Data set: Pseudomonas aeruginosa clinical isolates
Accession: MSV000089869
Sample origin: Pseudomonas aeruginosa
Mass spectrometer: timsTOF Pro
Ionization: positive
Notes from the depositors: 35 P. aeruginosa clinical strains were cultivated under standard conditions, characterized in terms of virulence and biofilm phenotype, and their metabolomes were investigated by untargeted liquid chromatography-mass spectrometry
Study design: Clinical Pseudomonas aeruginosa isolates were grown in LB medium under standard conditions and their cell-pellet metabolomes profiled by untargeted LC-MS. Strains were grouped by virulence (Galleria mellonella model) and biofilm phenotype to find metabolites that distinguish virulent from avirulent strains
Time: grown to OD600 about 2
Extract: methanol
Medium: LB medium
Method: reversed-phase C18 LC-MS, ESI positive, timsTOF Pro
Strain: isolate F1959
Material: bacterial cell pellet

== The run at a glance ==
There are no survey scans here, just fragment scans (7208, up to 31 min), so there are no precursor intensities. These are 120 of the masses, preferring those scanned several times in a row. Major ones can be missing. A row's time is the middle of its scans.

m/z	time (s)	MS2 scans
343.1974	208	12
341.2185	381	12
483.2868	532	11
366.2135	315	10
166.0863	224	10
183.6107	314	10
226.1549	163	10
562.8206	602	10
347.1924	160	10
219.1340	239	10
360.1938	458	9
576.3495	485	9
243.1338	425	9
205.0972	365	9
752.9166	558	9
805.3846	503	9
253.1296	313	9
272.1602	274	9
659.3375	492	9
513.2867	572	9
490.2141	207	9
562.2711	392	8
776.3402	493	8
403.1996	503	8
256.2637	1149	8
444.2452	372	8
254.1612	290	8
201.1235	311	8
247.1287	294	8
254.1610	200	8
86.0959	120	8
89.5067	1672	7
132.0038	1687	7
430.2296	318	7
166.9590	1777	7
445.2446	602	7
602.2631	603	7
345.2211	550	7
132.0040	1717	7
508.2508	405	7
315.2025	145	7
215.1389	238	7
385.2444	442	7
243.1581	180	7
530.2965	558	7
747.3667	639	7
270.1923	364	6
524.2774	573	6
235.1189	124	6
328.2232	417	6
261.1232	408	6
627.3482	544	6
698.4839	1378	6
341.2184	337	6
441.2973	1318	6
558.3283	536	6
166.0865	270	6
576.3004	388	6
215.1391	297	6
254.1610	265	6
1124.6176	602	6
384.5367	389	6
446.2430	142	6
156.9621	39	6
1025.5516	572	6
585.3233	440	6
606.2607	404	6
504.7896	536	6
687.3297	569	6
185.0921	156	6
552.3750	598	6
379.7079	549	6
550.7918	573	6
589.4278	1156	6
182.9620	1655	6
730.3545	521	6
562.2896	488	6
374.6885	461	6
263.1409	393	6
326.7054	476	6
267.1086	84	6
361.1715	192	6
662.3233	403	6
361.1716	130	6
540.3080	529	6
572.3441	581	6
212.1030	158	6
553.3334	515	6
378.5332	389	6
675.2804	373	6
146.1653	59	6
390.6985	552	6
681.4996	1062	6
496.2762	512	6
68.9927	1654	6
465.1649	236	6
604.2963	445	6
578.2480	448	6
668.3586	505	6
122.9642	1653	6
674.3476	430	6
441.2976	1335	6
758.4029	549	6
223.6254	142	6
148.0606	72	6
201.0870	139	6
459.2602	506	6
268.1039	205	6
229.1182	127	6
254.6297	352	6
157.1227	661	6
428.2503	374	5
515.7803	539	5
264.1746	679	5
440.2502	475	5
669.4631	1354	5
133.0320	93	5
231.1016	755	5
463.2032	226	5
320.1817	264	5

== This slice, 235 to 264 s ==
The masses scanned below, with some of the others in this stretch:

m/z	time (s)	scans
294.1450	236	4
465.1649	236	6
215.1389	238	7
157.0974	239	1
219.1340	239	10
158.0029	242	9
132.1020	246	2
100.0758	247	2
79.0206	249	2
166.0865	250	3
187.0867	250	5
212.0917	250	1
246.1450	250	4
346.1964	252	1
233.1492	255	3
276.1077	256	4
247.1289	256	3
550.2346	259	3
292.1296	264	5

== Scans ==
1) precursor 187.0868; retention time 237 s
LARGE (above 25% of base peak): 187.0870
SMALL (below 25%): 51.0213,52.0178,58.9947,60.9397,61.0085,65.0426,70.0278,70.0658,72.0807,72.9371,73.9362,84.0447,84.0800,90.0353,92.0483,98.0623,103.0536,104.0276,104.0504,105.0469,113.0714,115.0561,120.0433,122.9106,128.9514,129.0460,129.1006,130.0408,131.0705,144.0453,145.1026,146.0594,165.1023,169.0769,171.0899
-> The ion is C11H11N2O+. A better scan would help confirm this.

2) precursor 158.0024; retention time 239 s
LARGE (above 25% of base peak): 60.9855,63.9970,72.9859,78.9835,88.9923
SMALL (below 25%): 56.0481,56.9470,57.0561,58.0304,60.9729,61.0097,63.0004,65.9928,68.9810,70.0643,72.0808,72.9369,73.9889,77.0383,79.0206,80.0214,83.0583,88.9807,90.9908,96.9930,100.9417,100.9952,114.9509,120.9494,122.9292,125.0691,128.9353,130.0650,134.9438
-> Reads as inorganic or metal-containing ion. A better scan would help confirm this. Confidence 0.78.

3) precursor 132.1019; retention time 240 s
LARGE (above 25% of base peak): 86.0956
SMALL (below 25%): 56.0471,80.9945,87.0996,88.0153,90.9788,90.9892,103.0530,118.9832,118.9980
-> Ion C6H14NO2+, likely [M+H]+ of C6H13NO2; structure open. Confidence 0.89. Class: Carboxylic acids and derivatives. A better scan would help confirm this.
Possible structures for C6H13NO2 [M+H]+ (probability): 0.16 Isoleucine, CCC(C)C(N)C(=O)O; 0.04 Leucine, CC(C)CC(N)C(=O)O; 0.80 not listed
Peaks: m/z 86.0956 C5H12N+ (loss of CH2O2)

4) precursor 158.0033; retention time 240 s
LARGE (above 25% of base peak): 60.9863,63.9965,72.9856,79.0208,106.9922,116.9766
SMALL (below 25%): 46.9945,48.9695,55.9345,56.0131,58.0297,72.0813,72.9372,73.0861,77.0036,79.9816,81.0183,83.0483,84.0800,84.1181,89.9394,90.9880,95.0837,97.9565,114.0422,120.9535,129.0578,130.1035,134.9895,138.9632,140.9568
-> Reads as inorganic or metal-containing ion. A better scan would help confirm this. Confidence 0.78.

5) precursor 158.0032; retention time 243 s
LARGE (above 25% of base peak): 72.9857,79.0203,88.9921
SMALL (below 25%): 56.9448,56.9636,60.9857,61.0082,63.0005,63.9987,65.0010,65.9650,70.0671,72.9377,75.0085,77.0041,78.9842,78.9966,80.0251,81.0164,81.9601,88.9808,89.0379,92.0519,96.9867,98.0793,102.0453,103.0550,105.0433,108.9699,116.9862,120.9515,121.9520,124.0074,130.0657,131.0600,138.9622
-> Reads as inorganic or metal-containing ion. A better scan would help confirm this. Confidence 0.78.

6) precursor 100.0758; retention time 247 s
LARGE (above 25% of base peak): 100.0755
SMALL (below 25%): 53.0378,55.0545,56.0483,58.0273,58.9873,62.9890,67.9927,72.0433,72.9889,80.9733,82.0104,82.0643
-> The ion is C5H10NO+.

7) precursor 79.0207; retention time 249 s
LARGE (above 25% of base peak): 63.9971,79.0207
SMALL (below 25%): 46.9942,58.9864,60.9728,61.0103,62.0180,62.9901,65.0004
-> [M+H]+ of C2H6OS, probably Dimethyl sulfoxide, C[S+](C)[O-]. Confidence 0.78.
Possible structures for C2H6OS [M+H]+ (probability): 0.78 Dimethyl sulfoxide, C[S+](C)[O-]; 0.22 not listed
Peaks: m/z 46.9942 CH3S+ (loss of CH4O); m/z 61.0103 C2H5S+ (loss of H2O); m/z 62.9901 CH3OS+ (loss of CH4); m/z 79.0207 C2H7OS+ (precursor)

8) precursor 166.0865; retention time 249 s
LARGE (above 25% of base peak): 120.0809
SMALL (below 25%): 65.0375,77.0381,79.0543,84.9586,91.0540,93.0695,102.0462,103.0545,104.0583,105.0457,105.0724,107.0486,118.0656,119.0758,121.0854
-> The ion is C9H12NO2+. Confidence 1.00. Class: Carboxylic acids and derivatives.
Peaks: m/z 77.0381 C6H5+ (loss of C3H7NO2); m/z 91.0540 C7H7+ (loss of C2H5NO2); m/z 103.0545 C8H7+ (loss of CH5NO2); m/z 120.0809 C8H10N+ (loss of CH2O2)

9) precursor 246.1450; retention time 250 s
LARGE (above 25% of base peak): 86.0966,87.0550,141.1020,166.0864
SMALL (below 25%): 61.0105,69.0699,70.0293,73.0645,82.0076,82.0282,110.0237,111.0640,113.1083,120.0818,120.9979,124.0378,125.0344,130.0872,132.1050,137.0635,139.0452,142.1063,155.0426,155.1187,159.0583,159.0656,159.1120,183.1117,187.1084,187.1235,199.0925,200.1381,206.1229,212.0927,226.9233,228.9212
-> Ion C10H20N3O4+, likely [M+H]+ of C10H19N3O4; structure open. Confidence 0.94. Class: Carboxylic acids and derivatives.
Possible structures for C10H19N3O4 [M+H]+ (probability): 0.08 Asparaginyl-Isoleucine, CCC(C)C(NC(=O)C(N)CC(N)=O)C(=O)O; 0.06 Asn-Leu, CC(C)CC(NC(=O)C(N)CC(N)=O)C(=O)O; 0.86 not listed
Peaks: m/z 69.0699 C5H9+ (loss of C5H11N3O4); m/z 70.0293 C3H4NO+ (loss of C7H16N2O3); m/z 73.0645 C4H9O+ (loss of C6H11N3O3); m/z 82.0282 C4H4NO+ (loss of C6H16N2O3); m/z 86.0966 C5H12N+ (loss of C5H8N2O4); m/z 87.0550 C3H7N2O+ (loss of C7H13NO3); m/z 110.0237 C5H4NO2+; m/z 113.1083 C6H13N2+ (loss of C4H7NO4); m/z 120.0818 C8H10N+; m/z 125.0344 C5H5N2O2+; m/z 130.0872 C6H12NO2+ (loss of C4H8N2O2); m/z 141.1020 C7H13N2O+ (loss of C3H7NO3); m/z 155.1187 C8H15N2O+ (loss of C2H5NO3); m/z 159.0656 C7H11O4+ (loss of C3H9N3); m/z 159.1120 C7H15N2O2+ (loss of C3H5NO2); m/z 166.0864 C9H12NO2+; m/z 187.1084 C8H15N2O3+ (loss of C2H5NO)

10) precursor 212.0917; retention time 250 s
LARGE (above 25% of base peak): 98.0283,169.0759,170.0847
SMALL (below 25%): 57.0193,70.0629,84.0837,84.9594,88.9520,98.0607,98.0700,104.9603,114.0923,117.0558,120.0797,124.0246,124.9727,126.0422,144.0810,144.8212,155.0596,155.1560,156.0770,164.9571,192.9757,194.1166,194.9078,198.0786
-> Tentative composition C10H14NO4+. This ion alone may not settle the call. Much of the strong signal is not assigned to this ion.

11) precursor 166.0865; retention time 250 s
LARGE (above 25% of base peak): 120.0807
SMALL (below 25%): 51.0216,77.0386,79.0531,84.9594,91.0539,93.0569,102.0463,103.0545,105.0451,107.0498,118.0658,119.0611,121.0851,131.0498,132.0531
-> The ion is C9H12NO2+. Confidence 1.00. Class: Carboxylic acids and derivatives.
Peaks: m/z 77.0386 C6H5+ (loss of C3H7NO2); m/z 91.0539 C7H7+ (loss of C2H5NO2); m/z 103.0545 C8H7+ (loss of CH5NO2); m/z 120.0807 C8H10N+ (loss of CH2O2)

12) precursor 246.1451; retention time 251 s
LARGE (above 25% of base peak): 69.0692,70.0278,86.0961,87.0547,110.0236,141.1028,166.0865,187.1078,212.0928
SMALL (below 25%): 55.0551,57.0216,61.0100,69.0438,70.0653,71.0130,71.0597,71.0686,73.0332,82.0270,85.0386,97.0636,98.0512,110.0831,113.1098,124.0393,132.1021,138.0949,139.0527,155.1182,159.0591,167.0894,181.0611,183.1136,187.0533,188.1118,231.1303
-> Ion C10H20N3O4+, likely [M+H]+ of C10H19N3O4; structure open. Confidence 0.95. Class: Carboxylic acids and derivatives.
Possible structures for C10H19N3O4 [M+H]+ (probability): 0.08 Asparaginyl-Isoleucine, CCC(C)C(NC(=O)C(N)CC(N)=O)C(=O)O; 0.06 Asn-Leu, CC(C)CC(NC(=O)C(N)CC(N)=O)C(=O)O; 0.86 not listed
Peaks: m/z 55.0551 C4H7+ (loss of C6H13N3O4); m/z 69.0438 C3H5N2+ (loss of C7H15NO4); m/z 69.0692 C5H9+ (loss of C5H11N3O4); m/z 70.0278 C3H4NO+ (loss of C7H16N2O3); m/z 70.0653 C4H8N+ (loss of C6H12N2O4); m/z 71.0130 C3H3O2+ (loss of C7H17N3O2); m/z 71.0597 C3H7N2+ (loss of C7H13NO4); m/z 86.0961 C5H12N+ (loss of C5H8N2O4); m/z 87.0547 C3H7N2O+ (loss of C7H13NO3); m/z 110.0236 C5H4NO2+; m/z 124.0393 C6H6NO2+; m/z 132.1021 C6H14NO2+ (loss of C4H6N2O2); m/z 141.1028 C7H13N2O+ (loss of C3H7NO3); m/z 155.1182 C8H15N2O+ (loss of C2H5NO3); m/z 166.0865 C9H12NO2+; m/z 183.1136 C9H15N2O2+ (loss of CH5NO2); m/z 187.1078 C8H15N2O3+ (loss of C2H5NO)

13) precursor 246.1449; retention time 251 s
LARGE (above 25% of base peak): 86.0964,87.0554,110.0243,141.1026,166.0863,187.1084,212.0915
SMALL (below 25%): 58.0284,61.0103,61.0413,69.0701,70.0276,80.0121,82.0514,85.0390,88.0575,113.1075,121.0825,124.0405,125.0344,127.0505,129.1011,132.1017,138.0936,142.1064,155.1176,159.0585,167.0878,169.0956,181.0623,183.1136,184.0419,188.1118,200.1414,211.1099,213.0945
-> Ion C10H20N3O4+, likely [M+H]+ of C10H19N3O4; structure open. Confidence 0.96. Class: Carboxylic acids and derivatives.
Possible structures for C10H19N3O4 [M+H]+ (probability): 0.18 Asparaginyl-Isoleucine, CCC(C)C(NC(=O)C(N)CC(N)=O)C(=O)O; 0.04 Asn-Leu, CC(C)CC(NC(=O)C(N)CC(N)=O)C(=O)O; 0.78 not listed
Peaks: m/z 58.0284 C2H4NO+ (loss of C8H16N2O3); m/z 69.0701 C5H9+ (loss of C5H11N3O4); m/z 85.0390 C3H5N2O+ (loss of C7H15NO3); m/z 86.0964 C5H12N+ (loss of C5H8N2O4); m/z 87.0554 C3H7N2O+ (loss of C7H13NO3); m/z 110.0243 C5H4NO2+; m/z 113.1075 C6H13N2+ (loss of C4H7NO4); m/z 125.0344 C5H5N2O2+; m/z 127.0505 C5H7N2O2+ (loss of C5H13NO2); m/z 132.1017 C6H14NO2+ (loss of C4H6N2O2); m/z 141.1026 C7H13N2O+ (loss of C3H7NO3); m/z 155.1176 C8H15N2O+ (loss of C2H5NO3); m/z 166.0863 C9H12NO2+; m/z 183.1136 C9H15N2O2+ (loss of CH5NO2); m/z 187.1084 C8H15N2O3+ (loss of C2H5NO)

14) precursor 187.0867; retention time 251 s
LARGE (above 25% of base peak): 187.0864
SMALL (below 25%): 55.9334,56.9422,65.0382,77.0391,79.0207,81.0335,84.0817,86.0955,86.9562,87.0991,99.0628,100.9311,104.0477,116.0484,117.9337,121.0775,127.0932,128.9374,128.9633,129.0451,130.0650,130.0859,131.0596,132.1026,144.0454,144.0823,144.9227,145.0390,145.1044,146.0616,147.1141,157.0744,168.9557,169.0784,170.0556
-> Tentative composition C11H11N2O+.

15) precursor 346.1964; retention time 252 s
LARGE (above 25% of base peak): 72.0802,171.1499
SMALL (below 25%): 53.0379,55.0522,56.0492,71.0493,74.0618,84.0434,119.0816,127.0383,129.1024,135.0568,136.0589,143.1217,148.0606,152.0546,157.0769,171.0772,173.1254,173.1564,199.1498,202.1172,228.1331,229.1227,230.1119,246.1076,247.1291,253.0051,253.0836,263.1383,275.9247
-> Ion C15H28N3O6+, likely [M+H]+ of C15H27N3O6; structure open. Confidence 0.83.
Possible structures for C15H27N3O6 [M+H]+ (probability): 0.37 Val-Val-Glu, CC(C)C(N)C(=O)NC(C(=O)NC(CCC(=O)O)C(=O)O)C(C)C; 0.08 Val-Glu-Val, CC(C)C(N)C(=O)NC(CCC(=O)O)C(=O)NC(C(=O)O)C(C)C; 0.55 not listed
Peaks: m/z 53.0379 C4H5+; m/z 56.0492 C3H6N+; m/z 71.0493 C4H7O+; m/z 72.0802 C4H10N+; m/z 119.0816 C4H11N2O2+; m/z 127.0383 C6H7O3+; m/z 129.1024 C6H13N2O+; m/z 152.0546 C4H10NO5+ (loss of C11H18N2O); m/z 157.0769 C10H9N2+; m/z 171.0772 C7H11N2O3+ (loss of C8H17NO3); m/z 171.1499 C9H19N2O+ (loss of C6H9NO5); m/z 246.1076 C9H16N3O5+ (loss of C6H12O); m/z 247.1291 C10H19N2O5+ (loss of C5H9NO); m/z 263.1383 C14H19N2O3+

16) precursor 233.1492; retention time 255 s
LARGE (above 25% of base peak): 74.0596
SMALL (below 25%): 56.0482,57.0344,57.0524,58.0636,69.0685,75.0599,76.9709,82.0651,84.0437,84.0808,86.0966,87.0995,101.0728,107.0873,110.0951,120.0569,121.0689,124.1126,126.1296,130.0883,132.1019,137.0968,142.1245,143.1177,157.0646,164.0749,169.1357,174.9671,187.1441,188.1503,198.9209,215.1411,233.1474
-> Ion C10H21N2O4+, likely [M+H]+ of C10H20N2O4; structure open. Confidence 0.98. Class: Carboxylic acids and derivatives.
Peaks: m/z 74.0596 C3H8NO+ (loss of C7H13NO3); m/z 86.0966 C5H12N+ (loss of C5H9NO4); m/z 132.1019 C6H14NO2+ (loss of C4H7NO2); m/z 187.1441 C9H19N2O2+ (loss of CH2O2); m/z 233.1474 C10H21N2O4+ (precursor)

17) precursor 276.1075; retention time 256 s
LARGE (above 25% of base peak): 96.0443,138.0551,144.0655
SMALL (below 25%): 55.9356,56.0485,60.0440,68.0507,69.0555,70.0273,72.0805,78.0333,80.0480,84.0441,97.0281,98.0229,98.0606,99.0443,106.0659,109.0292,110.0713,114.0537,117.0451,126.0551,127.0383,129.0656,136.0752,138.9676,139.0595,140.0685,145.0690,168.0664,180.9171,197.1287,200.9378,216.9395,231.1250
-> The ion is C11H18NO7+. Confidence 1.00. Class: Organooxygen compounds.
Peaks: m/z 60.0440 C2H6NO+; m/z 72.0805 C4H10N+; m/z 84.0441 C4H6NO+ (loss of C7H12O6); m/z 96.0443 C5H6NO+ (loss of C6H12O6); m/z 97.0281 C5H5O2+ (loss of C6H13NO5); m/z 98.0229 C4H4NO2+ (loss of C7H14O5); m/z 98.0606 C5H8NO+ (loss of C6H10O6); m/z 99.0443 C5H7O2+ (loss of C6H11NO5); m/z 109.0292 C6H5O2+ (loss of C5H13NO5); m/z 126.0551 C6H8NO2+ (loss of C5H10O5); m/z 138.0551 C7H8NO2+ (loss of C4H10O5); m/z 144.0655 C6H10NO3+ (loss of C5H8O4); m/z 168.0664 C8H10NO3+ (loss of C3H8O4)

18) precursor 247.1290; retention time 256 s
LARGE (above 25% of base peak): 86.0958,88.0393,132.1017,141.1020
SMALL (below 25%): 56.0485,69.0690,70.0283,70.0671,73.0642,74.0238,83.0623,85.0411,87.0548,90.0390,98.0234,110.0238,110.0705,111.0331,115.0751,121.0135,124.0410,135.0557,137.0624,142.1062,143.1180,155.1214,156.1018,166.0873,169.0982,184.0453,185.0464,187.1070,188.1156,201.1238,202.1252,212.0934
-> C10H18N2O5, [M+H]+: aspartylleucine or an isomer (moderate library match). C(CC(C)C)(NC(=O)C(N)CC(=O)O)C(=O)O. Compound class: Organic acids and derivatives > Carboxylic acids and derivatives.
Peaks: m/z 56.0485 C3H6N+ (loss of C7H13NO5); m/z 69.0690 C5H9+ (loss of C5H10N2O5); m/z 70.0283 C3H4NO+ (loss of C7H15NO4); m/z 86.0958 C5H12N+ (loss of C5H7NO5); m/z 87.0548 C3H7N2O+ (loss of C7H12O4); m/z 88.0393 C3H6NO2+ (loss of C7H13NO3); m/z 98.0234 C4H4NO2+ (loss of C6H15NO3); m/z 110.0238 C5H4NO2+; m/z 132.1017 C6H14NO2+ (loss of C4H5NO3); m/z 141.1020 C7H13N2O+ (loss of C3H6O4); m/z 143.1180 C7H15N2O+ (loss of C3H4O4); m/z 156.1018 C8H14NO2+ (loss of C2H5NO3); m/z 166.0873 C9H12NO2+; m/z 169.0982 C8H13N2O2+ (loss of C2H6O3); m/z 187.1070 C8H15N2O3+ (loss of C2H4O2); m/z 201.1238 C9H17N2O3+ (loss of CH2O2)

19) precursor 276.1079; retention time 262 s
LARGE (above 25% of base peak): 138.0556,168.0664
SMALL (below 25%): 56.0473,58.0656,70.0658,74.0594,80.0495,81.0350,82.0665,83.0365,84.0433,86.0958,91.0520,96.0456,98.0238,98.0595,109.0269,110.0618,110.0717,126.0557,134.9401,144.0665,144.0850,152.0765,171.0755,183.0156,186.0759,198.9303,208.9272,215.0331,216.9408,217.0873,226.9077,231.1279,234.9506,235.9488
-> The ion is C11H18NO7+. Confidence 0.94.
Peaks: m/z 58.0656 C3H8N+; m/z 70.0658 C4H8N+; m/z 74.0594 C3H8NO+; m/z 80.0495 C5H6N+ (loss of C6H12O7); m/z 86.0958 C5H12N+ (loss of C6H6O7); m/z 98.0238 C4H4NO2+ (loss of C7H14O5); m/z 98.0595 C5H8NO+ (loss of C6H10O6); m/z 126.0557 C6H8NO2+ (loss of C5H10O5); m/z 138.0556 C7H8NO2+ (loss of C4H10O5); m/z 144.0665 C6H10NO3+ (loss of C5H8O4); m/z 168.0664 C8H10NO3+ (loss of C3H8O4); m/z 186.0759 C8H12NO4+ (loss of C3H6O3)

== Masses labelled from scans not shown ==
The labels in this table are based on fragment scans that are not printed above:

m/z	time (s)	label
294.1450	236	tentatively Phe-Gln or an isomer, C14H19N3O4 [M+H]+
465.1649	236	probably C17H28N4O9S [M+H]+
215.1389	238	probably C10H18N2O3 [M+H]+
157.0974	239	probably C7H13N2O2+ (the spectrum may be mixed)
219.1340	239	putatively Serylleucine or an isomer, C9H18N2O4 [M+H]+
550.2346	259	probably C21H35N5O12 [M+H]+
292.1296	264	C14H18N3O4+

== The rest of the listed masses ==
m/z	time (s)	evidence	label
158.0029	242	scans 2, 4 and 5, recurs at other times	probably an inorganic or metal-containing ion (perhaps background, or a peak's tail)
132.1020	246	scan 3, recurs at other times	probably C6H13NO2 [M+H]+ (perhaps background, or a peak's tail)
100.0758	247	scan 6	probably C5H10NO+
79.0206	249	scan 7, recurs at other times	likely Dimethyl sulfoxide, C2H6OS [M+H]+, usually a lab contaminant (perhaps background, or a peak's tail)
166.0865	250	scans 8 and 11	C9H12NO2+
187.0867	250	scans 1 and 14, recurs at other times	probably C11H11N2O+ (perhaps background, or a peak's tail)
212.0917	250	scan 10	tentatively C10H14NO4+ (the spectrum may be mixed)
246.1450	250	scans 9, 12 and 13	probably C10H19N3O4 [M+H]+
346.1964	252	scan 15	probably C15H27N3O6 [M+H]+
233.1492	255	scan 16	probably C10H20N2O4 [M+H]+
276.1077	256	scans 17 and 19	C11H18NO7+
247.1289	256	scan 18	tentatively aspartylleucine or an isomer, C10H18N2O5 [M+H]+